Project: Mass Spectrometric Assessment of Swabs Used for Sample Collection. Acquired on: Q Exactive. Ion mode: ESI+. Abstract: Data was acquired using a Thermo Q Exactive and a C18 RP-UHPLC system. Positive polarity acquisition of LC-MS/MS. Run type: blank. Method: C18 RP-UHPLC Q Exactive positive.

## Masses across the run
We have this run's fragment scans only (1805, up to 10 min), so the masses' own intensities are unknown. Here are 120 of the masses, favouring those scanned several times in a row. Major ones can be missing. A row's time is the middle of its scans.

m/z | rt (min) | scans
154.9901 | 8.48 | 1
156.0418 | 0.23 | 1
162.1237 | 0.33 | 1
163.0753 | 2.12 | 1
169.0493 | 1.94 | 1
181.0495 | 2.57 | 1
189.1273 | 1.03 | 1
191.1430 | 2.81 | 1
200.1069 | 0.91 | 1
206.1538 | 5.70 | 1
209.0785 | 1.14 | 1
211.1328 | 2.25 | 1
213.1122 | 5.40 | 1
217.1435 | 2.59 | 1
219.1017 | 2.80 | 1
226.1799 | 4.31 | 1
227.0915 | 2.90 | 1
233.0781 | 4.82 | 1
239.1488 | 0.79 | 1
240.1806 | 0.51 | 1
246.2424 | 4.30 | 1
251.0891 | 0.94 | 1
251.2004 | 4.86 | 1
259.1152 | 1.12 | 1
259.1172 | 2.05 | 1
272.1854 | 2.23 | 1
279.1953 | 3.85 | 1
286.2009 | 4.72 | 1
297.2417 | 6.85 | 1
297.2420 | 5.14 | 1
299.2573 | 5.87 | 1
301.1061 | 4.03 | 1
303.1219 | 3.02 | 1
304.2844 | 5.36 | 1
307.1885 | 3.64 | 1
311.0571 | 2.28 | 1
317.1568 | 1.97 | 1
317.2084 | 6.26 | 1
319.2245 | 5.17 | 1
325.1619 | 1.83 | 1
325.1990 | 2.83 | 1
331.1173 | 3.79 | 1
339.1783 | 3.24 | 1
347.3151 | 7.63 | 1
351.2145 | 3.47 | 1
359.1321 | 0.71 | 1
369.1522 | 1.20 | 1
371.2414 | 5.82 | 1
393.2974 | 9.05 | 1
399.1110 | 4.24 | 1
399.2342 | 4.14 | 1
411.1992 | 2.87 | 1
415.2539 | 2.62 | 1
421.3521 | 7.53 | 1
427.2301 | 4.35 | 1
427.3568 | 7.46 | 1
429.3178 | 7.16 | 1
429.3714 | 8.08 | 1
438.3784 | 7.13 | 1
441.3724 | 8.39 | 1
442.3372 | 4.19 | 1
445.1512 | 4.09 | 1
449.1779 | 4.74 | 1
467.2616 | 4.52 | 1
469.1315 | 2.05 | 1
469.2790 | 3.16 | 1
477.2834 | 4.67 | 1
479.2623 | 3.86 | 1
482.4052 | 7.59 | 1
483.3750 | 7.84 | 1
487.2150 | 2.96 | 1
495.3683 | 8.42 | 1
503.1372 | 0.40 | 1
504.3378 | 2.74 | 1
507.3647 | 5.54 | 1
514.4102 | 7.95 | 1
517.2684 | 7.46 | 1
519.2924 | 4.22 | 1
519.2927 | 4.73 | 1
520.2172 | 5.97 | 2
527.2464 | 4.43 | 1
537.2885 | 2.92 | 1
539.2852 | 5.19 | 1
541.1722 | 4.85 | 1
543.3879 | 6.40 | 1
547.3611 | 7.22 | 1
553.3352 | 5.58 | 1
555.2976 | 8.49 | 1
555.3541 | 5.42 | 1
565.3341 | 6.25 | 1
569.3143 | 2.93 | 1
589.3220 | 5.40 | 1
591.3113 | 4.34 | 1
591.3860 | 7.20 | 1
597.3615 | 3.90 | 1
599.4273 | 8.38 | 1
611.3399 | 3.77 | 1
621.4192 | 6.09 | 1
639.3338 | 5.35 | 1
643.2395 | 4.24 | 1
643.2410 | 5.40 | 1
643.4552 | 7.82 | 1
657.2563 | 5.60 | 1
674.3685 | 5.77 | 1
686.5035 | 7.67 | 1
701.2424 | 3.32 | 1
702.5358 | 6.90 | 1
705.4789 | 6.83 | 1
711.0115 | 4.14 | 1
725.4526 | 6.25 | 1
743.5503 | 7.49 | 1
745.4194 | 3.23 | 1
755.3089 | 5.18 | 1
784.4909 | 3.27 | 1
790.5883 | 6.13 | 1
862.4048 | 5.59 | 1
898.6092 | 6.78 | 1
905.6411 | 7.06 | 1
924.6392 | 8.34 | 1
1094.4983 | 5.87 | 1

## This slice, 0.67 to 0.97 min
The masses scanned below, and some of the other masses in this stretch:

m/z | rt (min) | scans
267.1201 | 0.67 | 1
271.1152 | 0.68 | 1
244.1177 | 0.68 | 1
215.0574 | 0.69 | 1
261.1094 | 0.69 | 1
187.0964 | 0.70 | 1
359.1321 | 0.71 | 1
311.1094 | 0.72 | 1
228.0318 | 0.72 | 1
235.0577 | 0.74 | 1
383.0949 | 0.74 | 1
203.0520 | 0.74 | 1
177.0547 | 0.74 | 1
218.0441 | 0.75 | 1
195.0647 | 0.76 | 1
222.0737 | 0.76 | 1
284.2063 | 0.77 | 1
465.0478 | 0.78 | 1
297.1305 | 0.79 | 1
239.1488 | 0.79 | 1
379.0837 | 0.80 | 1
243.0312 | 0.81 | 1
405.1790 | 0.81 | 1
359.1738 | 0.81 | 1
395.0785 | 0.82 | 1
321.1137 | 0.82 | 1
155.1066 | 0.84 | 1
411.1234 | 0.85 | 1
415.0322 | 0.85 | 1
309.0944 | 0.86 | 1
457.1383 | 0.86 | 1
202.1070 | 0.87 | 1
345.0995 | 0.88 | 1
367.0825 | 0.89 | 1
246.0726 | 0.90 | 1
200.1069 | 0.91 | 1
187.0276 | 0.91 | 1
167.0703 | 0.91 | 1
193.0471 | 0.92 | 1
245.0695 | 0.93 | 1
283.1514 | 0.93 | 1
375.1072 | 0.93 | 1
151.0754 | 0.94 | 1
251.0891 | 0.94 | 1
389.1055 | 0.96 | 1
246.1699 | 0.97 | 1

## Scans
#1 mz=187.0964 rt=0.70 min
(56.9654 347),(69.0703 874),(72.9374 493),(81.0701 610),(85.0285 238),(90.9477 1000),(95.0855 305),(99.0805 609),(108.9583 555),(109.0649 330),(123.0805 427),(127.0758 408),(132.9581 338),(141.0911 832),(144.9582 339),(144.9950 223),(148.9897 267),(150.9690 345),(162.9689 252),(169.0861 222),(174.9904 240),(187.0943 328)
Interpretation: Ion C9H15O4+, likely [M+H]+ of C9H14O4; structure open.

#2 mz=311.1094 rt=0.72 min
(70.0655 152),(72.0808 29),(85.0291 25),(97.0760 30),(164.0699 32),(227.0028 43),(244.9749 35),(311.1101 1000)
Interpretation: Tentative formulas, best first: C11H15N6O5+, score 0.23. Fragments with one fitting formula: 97.0760 C5H9N2+, 85.0291 C4H5O2+, 72.0808 C4H10N+, 70.0655 C4H8N+. Possible markers: 70.0655 (proline immonium).

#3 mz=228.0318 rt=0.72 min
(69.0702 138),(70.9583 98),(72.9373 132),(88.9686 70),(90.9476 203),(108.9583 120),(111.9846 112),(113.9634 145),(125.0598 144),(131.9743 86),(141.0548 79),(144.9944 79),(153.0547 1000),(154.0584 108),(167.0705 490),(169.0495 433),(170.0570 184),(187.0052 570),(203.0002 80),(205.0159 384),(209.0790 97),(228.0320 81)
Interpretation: Likely iron adduct ion: FeC8H14NO3+. A better scan would help confirm this. Confidence 0.81.

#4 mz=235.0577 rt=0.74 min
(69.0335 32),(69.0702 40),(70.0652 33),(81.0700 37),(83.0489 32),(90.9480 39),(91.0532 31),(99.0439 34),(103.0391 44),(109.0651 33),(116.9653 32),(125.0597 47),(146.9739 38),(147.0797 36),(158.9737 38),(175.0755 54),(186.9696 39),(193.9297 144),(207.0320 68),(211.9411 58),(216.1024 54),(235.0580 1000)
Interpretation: Fragments with one fitting formula: 125.0597 C7H9O2+, 109.0651 C7H9O+, 103.0391 C4H7O3+, 81.0700 C6H9+, 70.0652 C4H8N+, 69.0702 C5H9+, 69.0335 C4H5O+. Possible markers: 70.0652 (proline immonium).

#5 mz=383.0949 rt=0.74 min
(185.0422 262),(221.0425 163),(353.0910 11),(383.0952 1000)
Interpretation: [M+Na]+ of C15H20O10; probably Benzoic acid + 1O, 2MeO, O-Hex, COc1cc(C(=O)OC2OC(CO)C(O)C(O)C2O)cc(OC)c1O or a near isomer. Confidence 0.80. Class: Tannins.
Assigned peaks:
- 185.0422 C6H10NaO5+
- 221.0425 C9H10NaO5+
- 383.0952 C15H20NaO10+ (precursor)
Candidates for C15H20O10 [M+Na]+, with the chance of each:
- Benzoic acid + 1O, 2MeO, O-Hex, COc1cc(C(=O)OC2OC(CO)C(O)C(O)C2O)cc(OC)c1O: 0.13
- Glucosyringic acid, COc1cc(C(=O)O)cc(OC)c1OC1OC(CO)C(O)C(O)C1O: 0.04
- none of these: 0.83

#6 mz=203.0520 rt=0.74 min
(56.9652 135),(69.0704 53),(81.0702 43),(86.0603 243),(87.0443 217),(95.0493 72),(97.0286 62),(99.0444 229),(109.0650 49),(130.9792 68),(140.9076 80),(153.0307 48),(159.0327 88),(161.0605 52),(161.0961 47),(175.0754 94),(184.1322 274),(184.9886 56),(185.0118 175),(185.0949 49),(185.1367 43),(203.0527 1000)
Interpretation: Best ion formula, uncertain: C6H12NaO6+.

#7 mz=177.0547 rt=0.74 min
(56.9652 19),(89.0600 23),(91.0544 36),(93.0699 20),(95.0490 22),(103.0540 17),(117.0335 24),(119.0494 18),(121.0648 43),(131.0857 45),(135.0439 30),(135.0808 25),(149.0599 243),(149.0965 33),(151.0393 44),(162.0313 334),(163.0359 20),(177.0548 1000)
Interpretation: Ion formula C10H9O3+; adduct and structure open. Confidence 0.99.
Assigned peaks:
- 91.0544 C7H7+ (C3H2O3 lost)
- 93.0699 C7H9+ (C3O3 lost)
- 95.0490 C6H7O+ (C4H2O2 lost)
- 103.0540 C8H7+ (C2H2O3 lost)
- 117.0335 C8H5O+ (C2H4O2 lost)
- 119.0494 C8H7O+ (C2H2O2 lost)
- 121.0648 C8H9O+ (C2O2 lost)
- 135.0439 C8H7O2+ (C2H2O lost)
- 149.0599 C9H9O2+ (CO lost)
- 151.0393 C8H7O3+ (C2H2 lost)
- 162.0313 C9H6O3+•
- 177.0548 C10H9O3+ (precursor)

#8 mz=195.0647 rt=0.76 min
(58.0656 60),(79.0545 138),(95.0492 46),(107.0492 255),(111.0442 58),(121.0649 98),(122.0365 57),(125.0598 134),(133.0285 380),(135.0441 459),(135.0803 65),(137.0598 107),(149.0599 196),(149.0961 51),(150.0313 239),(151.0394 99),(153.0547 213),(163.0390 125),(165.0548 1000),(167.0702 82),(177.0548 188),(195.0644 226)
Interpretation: Ion C10H11O4+, likely [M+H]+ of C10H10O4; structure open. Confidence 0.80.
Assigned peaks:
- 79.0545 C6H7+
- 95.0492 C6H7O+
- 107.0492 C7H7O+ (C3H4O3 lost)
- 111.0442 C6H7O2+ (C4H4O2 lost)
- 121.0649 C8H9O+ (C2H2O3 lost)
- 125.0598 C7H9O2+ (C3H2O2 lost)
- 133.0285 C8H5O2+ (C2H6O2 lost)
- 135.0441 C8H7O2+ (C2H4O2 lost)
- 137.0598 C8H9O2+ (C2H2O2 lost)
- 149.0599 C9H9O2+ (CH2O2 lost)
- 150.0313 C8H6O3+•
- 151.0394 C8H7O3+ (C2H4O lost)
- 153.0547 C8H9O3+ (C2H2O lost)
- 163.0390 C9H7O3+ (CH4O lost)
- 165.0548 C9H9O3+ (CH2O lost)
- 167.0702 C9H11O3+ (CO lost)
- 177.0548 C10H9O3+ (H2O lost)
- 195.0644 C10H11O4+ (precursor)

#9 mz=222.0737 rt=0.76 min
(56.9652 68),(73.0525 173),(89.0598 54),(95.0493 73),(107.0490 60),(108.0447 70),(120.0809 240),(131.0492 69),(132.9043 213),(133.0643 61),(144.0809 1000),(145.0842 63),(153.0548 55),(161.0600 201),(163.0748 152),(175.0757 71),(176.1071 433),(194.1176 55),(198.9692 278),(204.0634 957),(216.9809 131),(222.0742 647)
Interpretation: Losses from the precursor: H2O to 204.0634. Fragments with one fitting formula: 153.0548 C8H9O3+, 120.0809 C8H10N+, 108.0447 C6H6NO+, 95.0493 C6H7O+, 89.0598 C4H9O2+. Possible markers: 120.0809 (phenylalanine immonium).

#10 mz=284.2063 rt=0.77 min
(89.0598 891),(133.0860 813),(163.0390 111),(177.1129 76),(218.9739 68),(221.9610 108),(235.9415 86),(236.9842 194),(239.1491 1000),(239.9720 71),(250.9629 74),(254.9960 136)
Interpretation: Ion C12H30NO6+, likely [M+NH4]+ of C12H26O6; structure open. Confidence 0.86. Class: Organooxygen compounds. A better scan would help confirm this.
Assigned peaks:
- 89.0598 C4H9O2+
- 133.0860 C6H13O3+
- 239.1491 C10H23O6+ (C2H7N lost)
Candidates for C12H26O6 [M+NH4]+, with the chance of each:
- 3,6,9,12,15-Pentaoxaheptadecan-1-ol, CCOCCOCCOCCOCCOCCO: 0.39
- none of these: 0.61

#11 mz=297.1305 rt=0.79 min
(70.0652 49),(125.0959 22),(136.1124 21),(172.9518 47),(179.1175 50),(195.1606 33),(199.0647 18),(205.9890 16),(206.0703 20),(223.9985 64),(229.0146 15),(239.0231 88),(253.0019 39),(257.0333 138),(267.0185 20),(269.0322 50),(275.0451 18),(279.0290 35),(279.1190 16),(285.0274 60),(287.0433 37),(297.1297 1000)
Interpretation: Fragments with one fitting formula: 70.0652 C4H8N+. Possible markers: 70.0652 (proline immonium).

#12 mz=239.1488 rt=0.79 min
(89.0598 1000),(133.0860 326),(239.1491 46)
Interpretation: Ion formula C10H23O6+; adduct and structure open. Confidence 1.00. Class: Organooxygen compounds.
Assigned peaks:
- 89.0598 C4H9O2+
- 133.0860 C6H13O3+
- 239.1491 C10H23O6+ (precursor)

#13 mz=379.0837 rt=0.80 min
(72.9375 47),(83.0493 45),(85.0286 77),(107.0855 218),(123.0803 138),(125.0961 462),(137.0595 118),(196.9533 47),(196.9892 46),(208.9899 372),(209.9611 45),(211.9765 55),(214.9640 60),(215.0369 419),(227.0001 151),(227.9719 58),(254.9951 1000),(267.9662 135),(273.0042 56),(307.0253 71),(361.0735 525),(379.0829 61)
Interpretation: Tentative formulas, best first: C18H19O7S+, score 0.59. The first would be C18H18O7S as [M+H]+. If C18H19O7S+: fragments: 361.0735 C18H17O6S+, 254.9951 C10H7O6S+, 227.0001 C9H7O5S+, 215.0369 C9H11O4S+, 208.9899 C9H5O4S+, 137.0595 C8H9O2+, 107.0855 C8H11+, 85.0286 C4H5O2+, 83.0493 C5H7O+. Losses from the precursor: H2O to 361.0735.

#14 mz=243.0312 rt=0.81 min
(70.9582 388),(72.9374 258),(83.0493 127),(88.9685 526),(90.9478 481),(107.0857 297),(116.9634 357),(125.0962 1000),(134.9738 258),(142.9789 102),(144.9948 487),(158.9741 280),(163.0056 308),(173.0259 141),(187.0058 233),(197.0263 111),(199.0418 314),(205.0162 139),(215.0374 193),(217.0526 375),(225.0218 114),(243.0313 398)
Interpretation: Likely iron adduct ion: FeC9H15O4+. Confidence 0.90.

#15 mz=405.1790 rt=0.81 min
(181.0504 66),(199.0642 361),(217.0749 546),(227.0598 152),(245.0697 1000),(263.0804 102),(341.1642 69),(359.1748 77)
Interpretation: Tentative formulas, best first: C16H29N4O6S+, score 0.18.

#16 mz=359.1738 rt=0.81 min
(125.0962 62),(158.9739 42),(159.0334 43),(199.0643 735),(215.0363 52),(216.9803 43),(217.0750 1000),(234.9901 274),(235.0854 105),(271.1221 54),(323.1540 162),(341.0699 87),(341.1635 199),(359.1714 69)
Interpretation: Tentative formulas, best first: C14H33O6P2+, score 0.56; C15H27N4O4S+, score 0.10. The first would be C14H32O6P2 as [M+H]+. If C14H33O6P2+: assigned ions: 341.1635 C14H31O5P2+, 323.1540 C14H29O4P2+, 271.1221 C10H25O4P2+, 235.0854 C6H21O5P2+, 217.0750 C6H19O4P2+, 199.0643 C6H17O3P2+, 159.0334 C3H13O3P2+. Losses from the precursor: H2O to 341.1635, 2 H2O to 323.1540.

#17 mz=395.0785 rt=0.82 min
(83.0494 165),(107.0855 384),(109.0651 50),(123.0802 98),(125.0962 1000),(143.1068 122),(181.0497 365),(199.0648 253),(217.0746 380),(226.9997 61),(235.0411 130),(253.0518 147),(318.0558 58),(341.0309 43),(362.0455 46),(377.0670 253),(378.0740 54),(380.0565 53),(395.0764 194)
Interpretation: Fragments with one fitting formula: 143.1068 C8H15O2+, 109.0651 C7H9O+, 107.0855 C8H11+, 83.0494 C5H7O+.

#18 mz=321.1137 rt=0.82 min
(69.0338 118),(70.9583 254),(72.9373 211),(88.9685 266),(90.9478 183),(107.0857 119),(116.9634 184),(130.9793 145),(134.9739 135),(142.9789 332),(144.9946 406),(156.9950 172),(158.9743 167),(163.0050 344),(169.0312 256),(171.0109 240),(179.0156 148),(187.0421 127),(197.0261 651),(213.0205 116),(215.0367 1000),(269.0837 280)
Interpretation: Likely iron adduct ion: FeC16H25O3+. Confidence 0.92.

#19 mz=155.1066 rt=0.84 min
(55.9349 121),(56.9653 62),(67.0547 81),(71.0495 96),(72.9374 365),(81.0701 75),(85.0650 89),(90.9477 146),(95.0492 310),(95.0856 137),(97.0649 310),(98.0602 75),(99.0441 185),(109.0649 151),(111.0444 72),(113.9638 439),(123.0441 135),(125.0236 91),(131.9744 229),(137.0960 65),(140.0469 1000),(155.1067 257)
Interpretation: Ion C9H15O2+, likely [M+H]+ of C9H14O2; structure open. Much of the strong signal is not assigned to this ion.

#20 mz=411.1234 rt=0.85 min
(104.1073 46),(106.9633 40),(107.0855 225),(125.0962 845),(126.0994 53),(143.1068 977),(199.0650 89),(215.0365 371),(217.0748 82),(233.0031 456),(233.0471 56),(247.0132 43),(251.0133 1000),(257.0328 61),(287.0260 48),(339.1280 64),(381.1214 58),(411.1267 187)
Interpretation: Best ion formula, uncertain: C17H24NaO10+. A better scan would help confirm this. Confidence 0.84.
Assigned peaks:
- 107.0855 C8H11+
- 143.1068 C8H15O2+
- 411.1267 C17H24NaO10+ (precursor)

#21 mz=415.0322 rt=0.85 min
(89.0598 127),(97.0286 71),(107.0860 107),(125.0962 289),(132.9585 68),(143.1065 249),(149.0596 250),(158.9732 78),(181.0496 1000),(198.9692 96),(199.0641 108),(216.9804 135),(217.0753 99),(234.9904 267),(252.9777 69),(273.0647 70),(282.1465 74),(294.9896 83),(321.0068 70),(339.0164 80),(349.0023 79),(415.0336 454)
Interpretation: Fragments with one fitting formula: 107.0860 C8H11+, 97.0286 C5H5O2+, 89.0598 C4H9O2+.

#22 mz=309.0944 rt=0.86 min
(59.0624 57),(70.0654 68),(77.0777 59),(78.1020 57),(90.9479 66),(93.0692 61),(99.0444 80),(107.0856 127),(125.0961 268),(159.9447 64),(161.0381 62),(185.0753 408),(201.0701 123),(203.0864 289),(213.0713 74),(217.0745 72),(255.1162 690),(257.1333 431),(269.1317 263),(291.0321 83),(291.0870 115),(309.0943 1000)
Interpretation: Fragments with one fitting formula: 107.0856 C8H11+, 99.0444 C5H7O2+, 93.0692 C7H9+, 70.0654 C4H8N+.

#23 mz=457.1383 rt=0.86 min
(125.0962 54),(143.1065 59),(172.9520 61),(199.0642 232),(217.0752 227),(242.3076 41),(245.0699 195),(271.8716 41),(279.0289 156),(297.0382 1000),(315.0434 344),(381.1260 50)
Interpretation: Tentative formulas, best first: C18H25N4O8S+, score 0.19.

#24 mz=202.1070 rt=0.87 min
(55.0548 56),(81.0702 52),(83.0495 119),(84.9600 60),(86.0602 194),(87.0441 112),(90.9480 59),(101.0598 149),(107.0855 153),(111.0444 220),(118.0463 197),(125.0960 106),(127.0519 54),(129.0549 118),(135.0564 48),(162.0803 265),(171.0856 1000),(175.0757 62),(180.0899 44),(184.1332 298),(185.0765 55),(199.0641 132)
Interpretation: Ion formula C9H16NO4+; adduct and structure open. A better scan would help confirm this. Much of the strong signal is not assigned to this ion.

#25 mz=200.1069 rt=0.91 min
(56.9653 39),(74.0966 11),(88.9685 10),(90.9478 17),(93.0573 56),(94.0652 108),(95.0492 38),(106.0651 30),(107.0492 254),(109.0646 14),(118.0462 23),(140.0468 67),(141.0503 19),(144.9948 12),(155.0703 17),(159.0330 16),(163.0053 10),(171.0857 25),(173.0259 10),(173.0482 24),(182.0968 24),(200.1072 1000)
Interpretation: Ion C13H14NO+, likely [M+H]+ of C13H13NO; structure open. Confidence 0.97.
Assigned peaks:
- 93.0573 C6H7N+•
- 94.0652 C6H8N+
- 95.0492 C6H7O+
- 106.0651 C7H8N+ (C6H6O lost)
- 107.0492 C7H7O+ (C6H7N lost)
- 109.0646 C7H9O+ (C6H5N lost)
- 182.0968 C13H12N+ (H2O lost)
- 200.1072 C13H14NO+ (precursor)

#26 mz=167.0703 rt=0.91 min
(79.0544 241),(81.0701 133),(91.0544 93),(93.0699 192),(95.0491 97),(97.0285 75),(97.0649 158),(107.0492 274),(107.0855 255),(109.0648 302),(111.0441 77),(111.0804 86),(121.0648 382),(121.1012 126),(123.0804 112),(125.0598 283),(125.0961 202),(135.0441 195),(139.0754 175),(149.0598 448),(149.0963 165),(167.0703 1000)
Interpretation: Ion formula C9H11O3+; adduct and structure open. Confidence 1.00.
Assigned peaks:
- 79.0544 C6H7+ (C3H4O3 lost)
- 81.0701 C6H9+ (C3H2O3 lost)
- 91.0544 C7H7+ (C2H4O3 lost)
- 93.0699 C7H9+ (C2H2O3 lost)
- 95.0491 C6H7O+ (C3H4O2 lost)
- 97.0285 C5H5O2+ (C4H6O lost)
- 97.0649 C6H9O+ (C3H2O2 lost)
- 107.0492 C7H7O+ (C2H4O2 lost)
- 109.0648 C7H9O+ (C2H2O2 lost)
- 111.0441 C6H7O2+ (C3H4O lost)
- 111.0804 C7H11O+ (C2O2 lost)
- 121.0648 C8H9O+ (CH2O2 lost)
- 125.0598 C7H9O2+ (C2H2O lost)
- 135.0441 C8H7O2+ (CH4O lost)
- 139.0754 C8H11O2+ (CO lost)
- 149.0598 C9H9O2+ (H2O lost)
- 167.0703 C9H11O3+ (precursor)

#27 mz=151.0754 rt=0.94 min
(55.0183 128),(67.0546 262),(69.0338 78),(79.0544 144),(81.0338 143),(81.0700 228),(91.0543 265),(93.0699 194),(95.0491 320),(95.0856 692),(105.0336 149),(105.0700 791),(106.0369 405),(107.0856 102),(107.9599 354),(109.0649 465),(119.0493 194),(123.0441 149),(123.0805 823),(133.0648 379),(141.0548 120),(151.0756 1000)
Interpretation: Ion formula C9H11O2+; adduct and structure open. Confidence 1.00.
Assigned peaks:
- 55.0183 C3H3O+ (C6H8O lost)
- 67.0546 C5H7+ (C4H4O2 lost)
- 69.0338 C4H5O+ (C5H6O lost)
- 79.0544 C6H7+ (C3H4O2 lost)
- 81.0338 C5H5O+ (C4H6O lost)
- 81.0700 C6H9+ (C3H2O2 lost)
- 91.0543 C7H7+ (C2H4O2 lost)
- 93.0699 C7H9+ (C2H2O2 lost)
- 95.0491 C6H7O+ (C3H4O lost)
- 95.0856 C7H11+ (C2O2 lost)
- 105.0336 C7H5O+ (C2H6O lost)
- 105.0700 C8H9+ (CH2O2 lost)
- 107.0856 C8H11+ (CO2 lost)
- 109.0649 C7H9O+ (C2H2O lost)
- 119.0493 C8H7O+ (CH4O lost)
- 123.0441 C7H7O2+ (C2H4 lost)
- 133.0648 C9H9O+ (H2O lost)
- 151.0756 C9H11O2+ (precursor)

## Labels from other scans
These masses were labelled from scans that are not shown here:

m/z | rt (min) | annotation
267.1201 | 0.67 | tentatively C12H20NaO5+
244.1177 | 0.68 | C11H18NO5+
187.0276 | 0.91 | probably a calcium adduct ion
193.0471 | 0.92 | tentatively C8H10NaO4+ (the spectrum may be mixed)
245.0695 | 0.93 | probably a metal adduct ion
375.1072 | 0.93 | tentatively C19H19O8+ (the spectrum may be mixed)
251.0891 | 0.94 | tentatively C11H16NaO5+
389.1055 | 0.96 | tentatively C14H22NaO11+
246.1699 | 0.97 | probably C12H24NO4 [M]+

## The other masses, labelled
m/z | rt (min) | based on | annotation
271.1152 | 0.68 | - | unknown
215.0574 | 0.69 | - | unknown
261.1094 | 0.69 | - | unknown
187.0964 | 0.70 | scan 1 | probably C9H14O4 [M+H]+
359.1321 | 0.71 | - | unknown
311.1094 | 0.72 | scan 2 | unknown
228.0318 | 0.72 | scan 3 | probably an iron adduct ion
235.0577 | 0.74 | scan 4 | unknown
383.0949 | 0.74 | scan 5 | likely Benzoic acid + 1O, 2MeO, O-Hex or an isomer, C15H20O10 [M+Na]+
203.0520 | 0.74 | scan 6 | tentatively C6H12NaO6+
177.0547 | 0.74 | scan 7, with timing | probably [M+H-H2O]+ of the molecule that gives 195.0647 (C10H10O4)
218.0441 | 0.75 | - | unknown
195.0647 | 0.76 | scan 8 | probably C10H10O4 [M+H]+
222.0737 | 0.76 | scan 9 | unknown
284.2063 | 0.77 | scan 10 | probably C12H26O6 [M+NH4]+
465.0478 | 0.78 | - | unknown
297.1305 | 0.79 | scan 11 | unknown
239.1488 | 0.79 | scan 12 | C10H23O6+
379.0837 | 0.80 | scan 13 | unknown
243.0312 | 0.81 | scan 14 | probably an iron adduct ion
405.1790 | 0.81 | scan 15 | unknown
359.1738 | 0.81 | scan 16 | unknown
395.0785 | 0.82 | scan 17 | unknown
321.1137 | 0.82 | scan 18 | probably an iron adduct ion
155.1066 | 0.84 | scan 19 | probably C9H14O2 [M+H]+ (the spectrum may be mixed)
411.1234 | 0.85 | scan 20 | tentatively C17H24NaO10+
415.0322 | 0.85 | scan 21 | unknown
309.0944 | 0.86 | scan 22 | unknown
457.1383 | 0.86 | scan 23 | unknown
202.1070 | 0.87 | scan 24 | probably C9H16NO4+ (the spectrum may be mixed)
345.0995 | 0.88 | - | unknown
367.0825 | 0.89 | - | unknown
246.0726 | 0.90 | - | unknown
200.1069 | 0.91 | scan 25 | probably C13H13NO [M+H]+
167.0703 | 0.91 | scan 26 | C9H11O3+
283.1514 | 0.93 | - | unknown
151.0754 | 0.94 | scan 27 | C9H11O2+

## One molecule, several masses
- At 0.76 min, 2 masses probably come from one molecule, C10H10O4: 195.0647 [M+H]+ and 177.0547 [M+H-H2O]+.